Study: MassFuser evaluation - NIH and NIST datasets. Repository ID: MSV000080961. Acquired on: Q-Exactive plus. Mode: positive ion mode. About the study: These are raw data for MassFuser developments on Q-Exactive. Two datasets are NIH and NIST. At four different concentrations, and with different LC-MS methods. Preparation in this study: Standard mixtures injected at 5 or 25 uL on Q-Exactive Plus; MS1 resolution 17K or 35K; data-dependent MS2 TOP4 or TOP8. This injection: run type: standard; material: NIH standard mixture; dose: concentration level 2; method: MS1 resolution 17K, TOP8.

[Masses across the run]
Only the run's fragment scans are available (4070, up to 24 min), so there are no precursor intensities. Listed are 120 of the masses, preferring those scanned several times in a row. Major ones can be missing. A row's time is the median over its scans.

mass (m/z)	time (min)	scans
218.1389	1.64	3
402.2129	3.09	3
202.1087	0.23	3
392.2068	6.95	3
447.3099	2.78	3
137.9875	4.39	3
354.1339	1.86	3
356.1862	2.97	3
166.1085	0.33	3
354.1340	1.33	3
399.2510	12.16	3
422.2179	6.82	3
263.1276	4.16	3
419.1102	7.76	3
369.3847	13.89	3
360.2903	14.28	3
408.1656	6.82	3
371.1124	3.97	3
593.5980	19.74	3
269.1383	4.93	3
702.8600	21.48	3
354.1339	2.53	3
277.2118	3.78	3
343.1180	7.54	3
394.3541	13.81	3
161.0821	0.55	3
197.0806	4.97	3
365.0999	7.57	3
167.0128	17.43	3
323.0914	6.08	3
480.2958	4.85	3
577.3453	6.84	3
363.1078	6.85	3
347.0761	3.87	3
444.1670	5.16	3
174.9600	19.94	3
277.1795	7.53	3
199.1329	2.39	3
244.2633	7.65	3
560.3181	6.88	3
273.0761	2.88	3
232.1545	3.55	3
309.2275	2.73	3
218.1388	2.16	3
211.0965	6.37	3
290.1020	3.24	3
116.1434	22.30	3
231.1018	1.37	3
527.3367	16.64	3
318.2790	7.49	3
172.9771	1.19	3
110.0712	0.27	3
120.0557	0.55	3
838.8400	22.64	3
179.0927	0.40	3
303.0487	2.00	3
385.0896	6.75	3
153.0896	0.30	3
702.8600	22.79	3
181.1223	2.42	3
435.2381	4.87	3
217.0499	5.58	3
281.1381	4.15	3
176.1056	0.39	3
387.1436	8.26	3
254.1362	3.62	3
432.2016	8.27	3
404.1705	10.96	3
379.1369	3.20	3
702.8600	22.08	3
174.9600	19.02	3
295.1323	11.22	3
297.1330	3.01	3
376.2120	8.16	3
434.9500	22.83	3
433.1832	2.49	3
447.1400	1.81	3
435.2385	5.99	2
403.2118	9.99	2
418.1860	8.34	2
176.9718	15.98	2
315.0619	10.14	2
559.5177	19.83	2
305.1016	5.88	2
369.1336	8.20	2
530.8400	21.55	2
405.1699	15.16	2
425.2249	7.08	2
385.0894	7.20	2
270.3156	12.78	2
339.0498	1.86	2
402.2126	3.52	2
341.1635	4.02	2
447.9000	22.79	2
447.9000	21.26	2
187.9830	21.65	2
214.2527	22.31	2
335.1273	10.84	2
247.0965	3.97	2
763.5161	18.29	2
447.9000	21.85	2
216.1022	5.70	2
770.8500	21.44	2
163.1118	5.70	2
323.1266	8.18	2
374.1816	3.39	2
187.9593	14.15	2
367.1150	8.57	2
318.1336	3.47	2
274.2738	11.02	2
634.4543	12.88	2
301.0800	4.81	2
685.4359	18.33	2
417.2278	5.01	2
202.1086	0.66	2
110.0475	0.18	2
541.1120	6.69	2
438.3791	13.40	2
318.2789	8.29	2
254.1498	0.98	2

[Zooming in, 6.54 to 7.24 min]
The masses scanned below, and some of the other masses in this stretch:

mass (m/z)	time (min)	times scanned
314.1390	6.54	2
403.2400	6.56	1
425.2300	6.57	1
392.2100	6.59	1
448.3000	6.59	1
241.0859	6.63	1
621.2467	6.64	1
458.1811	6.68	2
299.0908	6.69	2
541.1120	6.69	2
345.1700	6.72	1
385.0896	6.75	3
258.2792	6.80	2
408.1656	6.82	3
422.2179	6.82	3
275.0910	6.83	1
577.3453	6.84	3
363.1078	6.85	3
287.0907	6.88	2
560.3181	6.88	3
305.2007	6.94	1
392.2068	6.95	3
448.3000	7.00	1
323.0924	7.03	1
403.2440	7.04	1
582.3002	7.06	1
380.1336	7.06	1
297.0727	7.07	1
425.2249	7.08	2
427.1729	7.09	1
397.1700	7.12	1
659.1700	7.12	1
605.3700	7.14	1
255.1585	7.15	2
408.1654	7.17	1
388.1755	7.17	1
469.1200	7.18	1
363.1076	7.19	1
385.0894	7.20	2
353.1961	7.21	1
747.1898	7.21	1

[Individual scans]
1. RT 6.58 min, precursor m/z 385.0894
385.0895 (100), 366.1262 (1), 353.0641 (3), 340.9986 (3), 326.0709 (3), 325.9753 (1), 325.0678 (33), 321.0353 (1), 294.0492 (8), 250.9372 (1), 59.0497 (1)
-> C18H18O8, seen as [M+Na]+. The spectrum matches methyl asterrate, COC(=O)c1cc(O)cc(OC)c1Oc1cc(C)cc(O)c1C(=O)OC (MSI level 2). (Benzenoids > Benzene and substituted derivatives).
Fragment ions:
  294.0492 C15H11NaO5+•
  325.0678 C16H14NaO6+ loss of C2H4O2
  353.0641 C17H14NaO7+ loss of CH4O
  385.0895 precursor

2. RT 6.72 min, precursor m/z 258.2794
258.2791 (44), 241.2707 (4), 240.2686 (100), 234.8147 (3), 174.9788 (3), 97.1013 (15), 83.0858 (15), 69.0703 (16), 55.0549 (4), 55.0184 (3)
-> Likely formula C16H35NO ([M+H]+, ion C16H36NO+).
Fragment ions:
  69.0703 C5H9+
  83.0858 C6H11+
  97.1013 C7H13+
  240.2686 C16H34N+ loss of H2O
  258.2791 precursor
Chance of each structure for C16H35NO [M+H]+:
  1-aminohexadecan-2-ol, CCCCCCCCCCCCCCC(O)CN, p=0.22
  CCCCCCCCCCCCC(O)CCCN (in silico), p=0.03
  not listed, p=0.75

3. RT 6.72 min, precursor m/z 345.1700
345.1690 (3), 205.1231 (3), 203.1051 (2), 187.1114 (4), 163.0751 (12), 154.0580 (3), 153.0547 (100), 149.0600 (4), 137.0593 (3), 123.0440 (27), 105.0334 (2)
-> Composition C20H25O5+; not identified further.
Fragment ions:
  123.0440 C7H7O2+
  153.0547 C8H9O3+ loss of C12H16O2
  163.0751 C10H11O2+ loss of C10H14O3
  187.1114 C13H15O+ loss of C7H10O4
  345.1690 precursor

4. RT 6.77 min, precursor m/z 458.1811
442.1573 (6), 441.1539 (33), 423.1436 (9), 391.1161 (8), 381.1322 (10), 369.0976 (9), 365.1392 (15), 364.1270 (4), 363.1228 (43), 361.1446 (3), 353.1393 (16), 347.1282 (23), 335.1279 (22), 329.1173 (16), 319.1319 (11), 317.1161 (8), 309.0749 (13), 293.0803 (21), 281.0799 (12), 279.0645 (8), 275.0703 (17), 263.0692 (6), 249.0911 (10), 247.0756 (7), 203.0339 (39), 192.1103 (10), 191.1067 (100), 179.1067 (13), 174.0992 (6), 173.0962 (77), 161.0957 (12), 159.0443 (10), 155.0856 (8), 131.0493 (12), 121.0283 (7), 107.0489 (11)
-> [M+NH4]+ of Butyrolactone III (C24H24O8); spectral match. COC(=O)C1(Cc2ccc(O)c(CC3OC3(C)C)c2)OC(=O)C(O)=C1c1ccc(O)cc1. Belongs to Lipids and lipid-like molecules / Fatty Acyls.
Fragment ions:
  107.0489 C7H7O+ hydroxybenzyl
  121.0283 C7H5O2+
  131.0493 C9H7O+
  155.0856 C12H11+
  159.0443 C10H7O2+
  161.0957 C11H13O+
  173.0962 C12H13O+
  179.1067 C11H15O2+ (piece *c1ccc(O)c(CC2OC2(C)C)c1)
  191.1067 C12H15O2+ (piece *Cc1ccc(O)c(CC2OC2(C)C)c1)
  203.0339 C11H7O4+
  247.0756 C17H11O2+
  249.0911 C17H13O2+
  263.0692 C17H11O3+ loss of C7H17NO5
  279.0645 C17H11O4+ loss of C7H17NO4
  281.0799 C17H13O4+ loss of C7H15NO4
  293.0803 C18H13O4+ loss of C6H15NO4
  309.0749 C18H13O5+ loss of C6H15NO3
  317.1161 C21H17O3+
  319.1319 C21H19O3+ loss of C3H9NO5
  329.1173 C22H17O3+
  335.1279 C21H19O4+ loss of C3H9NO4
  347.1282 C22H19O4+
  353.1393 C21H21O5+ loss of C3H7NO3
  361.1446 C23H21O4+
  363.1228 C22H19O5+
  365.1392 C22H21O5+ loss of C2H7NO3
  369.0976 C20H17O7+ (piece *Cc1cc(CC2(C(=O)OC)OC(=O)C(O)=C2c2ccc(O)cc2)ccc1O)
  381.1322 C22H21O6+ loss of C2H7NO2
  391.1161 C23H19O6+
  423.1436 C24H23O7+ loss of H2O + NH3
  441.1539 C24H25O8+ loss of NH3

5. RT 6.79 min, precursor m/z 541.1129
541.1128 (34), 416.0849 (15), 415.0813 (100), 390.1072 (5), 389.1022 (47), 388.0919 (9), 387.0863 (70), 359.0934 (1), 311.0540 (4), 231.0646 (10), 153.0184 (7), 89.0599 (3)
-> C30H20O10, seen as [M+H]+. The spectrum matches Volkensiflavone, O=C1c2c(O)cc(O)cc2OC(c2ccc(O)cc2)C1c1c(O)cc(O)c2c(=O)cc(-c3ccc(O)cc3)oc12 (MSI level 2). Belongs to Flavonoids.
Fragment ions:
  153.0184 C7H5O4+
  231.0646 C13H11O4+
  311.0540 C17H11O6+
  359.0934 C22H15O5+ loss of C8H6O5
  387.0863 C23H15O6+ loss of C7H6O4
  389.1022 C23H17O6+ loss of C7H4O4
  415.0813 C24H15O7+ loss of C6H6O3
  541.1128 precursor

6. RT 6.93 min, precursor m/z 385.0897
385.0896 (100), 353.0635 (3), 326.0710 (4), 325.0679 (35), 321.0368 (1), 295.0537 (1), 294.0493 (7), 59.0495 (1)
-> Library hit: methyl asterrate; C18H18O8; [M+Na]+; COC(=O)c1cc(O)cc(OC)c1Oc1cc(C)cc(O)c1C(=O)OC.
Fragment ions:
  294.0493 C15H11NaO5+•
  325.0679 C16H14NaO6+ loss of C2H4O2
  353.0635 C17H14NaO7+ loss of CH4O
  385.0896 precursor

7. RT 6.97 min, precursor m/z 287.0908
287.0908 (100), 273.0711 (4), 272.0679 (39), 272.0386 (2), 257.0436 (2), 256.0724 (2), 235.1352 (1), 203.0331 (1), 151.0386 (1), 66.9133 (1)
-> Composition C16H15O5+; not identified further. May be an in-source fragment.
Fragment ions:
  257.0436 C14H9O5+ loss of C2H6
  272.0679 C15H12O5+•
  287.0908 precursor

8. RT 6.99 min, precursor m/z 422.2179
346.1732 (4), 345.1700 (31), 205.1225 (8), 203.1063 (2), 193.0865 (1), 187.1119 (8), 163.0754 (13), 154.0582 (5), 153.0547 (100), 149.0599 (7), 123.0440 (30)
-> C22H28O7, seen as [M+NH4]+. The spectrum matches [1-(3,4-dihydroxy-5-methoxyphenyl)-7-(3,4-dihydroxyphenyl)heptan-3-yl] acetate, COc1cc(CCC(CCCCc2ccc(O)c(O)c2)OC(C)=O)cc(O)c1O (MSI level 2).
Fragment ions:
  123.0440 C7H7O2+ (piece *Cc1ccc(O)c(O)c1)
  149.0599 C9H9O2+
  153.0547 C8H9O3+ (piece *Cc1cc(O)c(O)c(OC)c1)
  163.0754 C10H11O2+
  187.1119 C13H15O+
  193.0865 C11H13O3+
  203.1063 C13H15O2+
  205.1225 C13H17O2+
  345.1700 C20H25O5+ (piece *C(CCCCc1ccc(O)c(O)c1)CCc1cc(O)c(O)c(OC)c1)

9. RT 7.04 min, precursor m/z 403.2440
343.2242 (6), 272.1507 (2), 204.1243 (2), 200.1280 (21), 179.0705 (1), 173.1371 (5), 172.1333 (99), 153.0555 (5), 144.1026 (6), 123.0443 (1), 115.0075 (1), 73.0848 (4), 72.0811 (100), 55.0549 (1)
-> Likely formula C19H34N2O7 ([M+H]+, ion C19H35N2O7+). Class: Peptidomimetics.
Fragment ions:
  72.0811 C4H10N+
  144.1026 C7H14NO2+
  153.0555 C8H9O3+
  172.1333 C9H18NO2+
  200.1280 C10H18NO3+
  343.2242 C17H31N2O5+ loss of C2H4O2

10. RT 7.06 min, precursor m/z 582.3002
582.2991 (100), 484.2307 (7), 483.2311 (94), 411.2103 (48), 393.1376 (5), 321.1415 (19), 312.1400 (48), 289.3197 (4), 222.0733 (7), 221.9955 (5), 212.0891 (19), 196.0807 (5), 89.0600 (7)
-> C26H45N3O10, [M+Na]+, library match (level 2). SMILES CC(O)C(=O)NC(C(=O)OC(C(=O)NC(C(=O)OC(C)C(=O)NC(C(=O)O)C(C)C)C(C)C)C(C)C)C(C)C.
Fragment ions:
  212.0891 C8H15NNaO4+
  222.0733 C9H13NNaO4+
  321.1415 C14H22N2NaO5+
  411.2103 C18H32N2NaO7+ loss of C8H13NO3
  483.2311 C21H36N2NaO9+ loss of C5H9NO
  582.2991 precursor

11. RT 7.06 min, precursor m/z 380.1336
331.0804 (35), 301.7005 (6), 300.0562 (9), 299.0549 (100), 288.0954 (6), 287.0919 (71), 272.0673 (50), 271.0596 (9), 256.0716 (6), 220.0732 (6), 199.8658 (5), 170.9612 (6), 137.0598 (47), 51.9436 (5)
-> [M+NH4]+ of C18H18O8. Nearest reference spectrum methyl asterrate, COC(=O)c1cc(O)cc(OC)c1Oc1cc(C)cc(O)c1C(=O)OC; the fit is partial, so an isomer is as likely. Class: Benzene and substituted derivatives.
Fragment ions:
  271.0596 C15H11O5+
  272.0673 C15H12O5+•
  287.0919 C16H15O5+ loss of C2H7NO3
  299.0549 C16H11O6+
  331.0804 C17H15O7+

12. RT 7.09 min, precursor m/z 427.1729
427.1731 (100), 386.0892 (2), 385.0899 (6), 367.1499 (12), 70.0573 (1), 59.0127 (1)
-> Likely formula C22H28O7 ([M+Na]+, ion C22H28NaO7+).
Fragment ions:
  59.0127 C2H3O2+
  367.1499 C20H24NaO5+ loss of C2H4O2
  427.1731 precursor

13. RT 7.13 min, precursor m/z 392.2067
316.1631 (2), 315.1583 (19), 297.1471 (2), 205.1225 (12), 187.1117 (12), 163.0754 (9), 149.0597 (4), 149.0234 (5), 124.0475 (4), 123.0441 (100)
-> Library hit: 1,7-bis(3,4-dihydroxyphenyl)heptan-3-yl acetate; C21H26O6; [M+NH4]+; CC(=O)OC(CCCCc1ccc(O)c(O)c1)CCc1ccc(O)c(O)c1.
Fragment ions:
  123.0441 C7H7O2+ (piece *Cc1ccc(O)c(O)c1)
  149.0597 C9H9O2+
  163.0754 C10H11O2+
  187.1117 C13H15O+
  205.1225 C13H17O2+ loss of C8H13NO4
  297.1471 C19H21O3+

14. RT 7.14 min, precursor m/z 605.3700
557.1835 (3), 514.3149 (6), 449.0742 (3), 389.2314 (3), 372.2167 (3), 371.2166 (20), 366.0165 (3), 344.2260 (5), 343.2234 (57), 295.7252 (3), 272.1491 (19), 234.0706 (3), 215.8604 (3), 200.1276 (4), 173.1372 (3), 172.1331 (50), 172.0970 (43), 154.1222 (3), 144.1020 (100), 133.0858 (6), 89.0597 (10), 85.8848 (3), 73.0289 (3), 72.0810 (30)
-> By mass alone: 172.0970 C8H14NO3+, 144.1020 C7H14NO2+, 89.0597 C4H9O2+, 72.0810 C4H10N+. No formula scored well. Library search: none.

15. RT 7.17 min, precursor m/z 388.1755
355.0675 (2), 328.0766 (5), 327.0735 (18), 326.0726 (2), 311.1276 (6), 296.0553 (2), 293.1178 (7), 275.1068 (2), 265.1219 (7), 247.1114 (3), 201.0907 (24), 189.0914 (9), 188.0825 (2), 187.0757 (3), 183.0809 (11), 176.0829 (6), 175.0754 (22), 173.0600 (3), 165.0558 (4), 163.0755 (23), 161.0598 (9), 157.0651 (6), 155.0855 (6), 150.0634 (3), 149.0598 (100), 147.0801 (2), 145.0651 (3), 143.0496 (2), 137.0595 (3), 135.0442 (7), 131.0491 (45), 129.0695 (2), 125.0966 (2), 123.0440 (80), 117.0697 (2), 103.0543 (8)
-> Likely formula C21H22O6 ([M+NH4]+, ion C21H26NO6+).
Fragment ions:
  103.0543 C8H7+
  123.0440 C7H7O2+
  131.0491 C9H7O+
  135.0442 C8H7O2+
  149.0598 C9H9O2+
  155.0855 C12H11+
  157.0651 C11H9O+
  161.0598 C10H9O2+
  163.0755 C10H11O2+
  175.0754 C11H11O2+
  183.0809 C13H11O+
  189.0914 C12H13O2+ loss of C9H13NO4
  201.0907 C13H13O2+ loss of C8H13NO4
  265.1219 C18H17O2+ loss of C3H9NO4
  293.1178 C19H17O3+
  311.1276 C19H19O4+ loss of C2H7NO2

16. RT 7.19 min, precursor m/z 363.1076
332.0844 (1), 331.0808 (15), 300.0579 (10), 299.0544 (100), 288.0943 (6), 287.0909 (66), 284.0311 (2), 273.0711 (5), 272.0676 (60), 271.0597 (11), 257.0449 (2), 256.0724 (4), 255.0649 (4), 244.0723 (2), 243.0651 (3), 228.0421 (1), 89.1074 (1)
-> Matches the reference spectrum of methyl asterrate. Formula C18H18O8, ion [M+H]+, structure c1c(O)cc(OC)c(Oc2cc(C)cc(O)c2C(=O)OC)c1C(=O)OC.
Fragment ions:
  243.0651 C14H11O4+ loss of C4H8O4
  255.0649 C15H11O4+ loss of C3H8O4
  257.0449 C14H9O5+ loss of C4H10O3
  271.0597 C15H11O5+ loss of C3H8O3
  272.0676 C15H12O5+•
  287.0909 C16H15O5+ loss of C2H4O3
  299.0544 C16H11O6+
  331.0808 C17H15O7+ loss of CH4O

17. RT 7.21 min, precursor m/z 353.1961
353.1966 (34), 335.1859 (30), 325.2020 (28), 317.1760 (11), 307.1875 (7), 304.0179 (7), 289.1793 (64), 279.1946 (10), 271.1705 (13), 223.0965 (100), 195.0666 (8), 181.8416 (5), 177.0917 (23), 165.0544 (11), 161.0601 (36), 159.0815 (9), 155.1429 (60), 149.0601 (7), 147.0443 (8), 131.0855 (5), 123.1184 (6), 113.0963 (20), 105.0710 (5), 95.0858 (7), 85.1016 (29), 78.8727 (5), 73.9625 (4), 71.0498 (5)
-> Composition C19H29O6+; not identified further.
Fragment ions:
  71.0498 C4H7O+
  85.1016 C6H13+
  95.0858 C7H11+
  113.0963 C7H13O+
  131.0855 C10H11+
  147.0443 C9H7O2+
  149.0601 C9H9O2+
  155.1429 C10H19O+ loss of C9H10O5
  161.0601 C10H9O2+ loss of C9H20O4
  165.0544 C9H9O3+ loss of C10H20O3
  177.0917 C11H13O2+ loss of C8H16O4
  223.0965 C12H15O4+ loss of C7H14O2
  271.1705 C18H23O2+
  279.1946 C17H27O3+ loss of C2H2O3
  289.1793 C18H25O3+ loss of CH2O2 + H2O
  317.1760 C19H25O4+ loss of 2 H2O
  325.2020 C18H29O5+ loss of CO
  335.1859 C19H27O5+ loss of H2O
  353.1966 precursor

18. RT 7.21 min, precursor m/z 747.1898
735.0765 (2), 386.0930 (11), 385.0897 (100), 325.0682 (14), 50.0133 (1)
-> Appears at about the same time as scan 16, and together they fit one molecule, C18H18O8, as [M+H]+ there and [2M+Na]+ here. That would make the ion C36H36NaO16+.
Fragment ions:
  325.0682 C16H14NaO6+
  385.0897 C18H18NaO8+

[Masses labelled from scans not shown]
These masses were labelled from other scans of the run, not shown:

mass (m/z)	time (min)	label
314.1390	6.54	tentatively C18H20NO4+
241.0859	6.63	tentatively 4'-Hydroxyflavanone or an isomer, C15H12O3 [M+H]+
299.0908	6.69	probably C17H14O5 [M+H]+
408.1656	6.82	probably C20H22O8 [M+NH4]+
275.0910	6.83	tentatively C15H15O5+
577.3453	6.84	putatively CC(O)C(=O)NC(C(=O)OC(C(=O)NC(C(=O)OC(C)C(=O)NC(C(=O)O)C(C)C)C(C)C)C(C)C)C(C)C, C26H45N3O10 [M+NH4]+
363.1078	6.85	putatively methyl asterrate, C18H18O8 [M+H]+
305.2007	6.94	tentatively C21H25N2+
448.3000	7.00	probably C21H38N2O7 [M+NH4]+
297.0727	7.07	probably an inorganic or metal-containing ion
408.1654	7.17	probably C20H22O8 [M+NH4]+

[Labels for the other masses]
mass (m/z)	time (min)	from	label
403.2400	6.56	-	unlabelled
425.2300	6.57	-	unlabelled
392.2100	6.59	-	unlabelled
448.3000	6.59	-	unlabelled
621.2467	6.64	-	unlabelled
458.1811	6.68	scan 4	putatively Butyrolactone III, C24H24O8 [M+NH4]+
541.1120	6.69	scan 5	putatively Volkensiflavone, C30H20O10 [M+H]+
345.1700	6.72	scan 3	C20H25O5+
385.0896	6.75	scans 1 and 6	putatively methyl asterrate, C18H18O8 [M+Na]+
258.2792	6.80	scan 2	probably C16H35NO [M+H]+
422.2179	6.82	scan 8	putatively [1-(3,4-dihydroxy-5-methoxyphenyl)-7-(3,4-dihydroxyphenyl)heptan-3-yl] acetate, C22H28O7 [M+NH4]+
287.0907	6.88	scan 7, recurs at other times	C16H15O5+ (perhaps background, or a peak's tail)
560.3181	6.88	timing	probably [M+H]+ of the molecule that gives 577.3453 (C26H45N3O10)
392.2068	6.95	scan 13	putatively 1,7-bis(3,4-dihydroxyphenyl)heptan-3-yl acetate, C21H26O6 [M+NH4]+
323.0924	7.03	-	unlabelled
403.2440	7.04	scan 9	probably C19H34N2O7 [M+H]+
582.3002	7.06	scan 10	putatively CC(O)C(=O)NC(C(=O)OC(C(=O)NC(C(=O)OC(C)C(=O)NC(C(=O)O)C(C)C)C(C)C)C(C)C)C(C)C, C26H45N3O10 [M+Na]+
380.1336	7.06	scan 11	tentatively methyl asterrate or an isomer, C18H18O8 [M+NH4]+
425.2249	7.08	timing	probably [M+Na]+ of the molecule that gives 403.2440 (C19H34N2O7)
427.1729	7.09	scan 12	probably C22H28O7 [M+Na]+
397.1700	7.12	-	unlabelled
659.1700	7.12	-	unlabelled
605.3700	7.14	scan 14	unlabelled
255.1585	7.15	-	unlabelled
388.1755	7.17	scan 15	probably C21H22O6 [M+NH4]+
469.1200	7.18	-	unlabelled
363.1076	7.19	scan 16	putatively methyl asterrate, C18H18O8 [M+H]+
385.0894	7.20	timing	probably [M+Na]+ of the molecule that gives 363.1076 (putatively methyl asterrate)
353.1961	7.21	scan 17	C19H29O6+
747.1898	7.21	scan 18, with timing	probably [2M+Na]+ of the molecule that gives 363.1076 (putatively methyl asterrate)

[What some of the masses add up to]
- At 6.84 min, 2 masses probably come from one molecule, putatively CC(O)C(=O)NC(C(=O)OC(C(=O)NC(C(=O)OC(C)C(=O)NC(C(=O)O)C(C)C)C(C)C)C(C)C)C(C)C (C26H45N3O10): 577.3453 [M+NH4]+ and 560.3181 [M+H]+.
- At 7.04 min, 2 masses probably come from one molecule, C19H34N2O7: 403.2440 [M+H]+ and 425.2249 [M+Na]+.
- At 7.19 min, 3 masses probably come from one molecule, putatively methyl asterrate (C18H18O8): 363.1076 [M+H]+, 385.0894 [M+Na]+ and 747.1898 [2M+Na]+.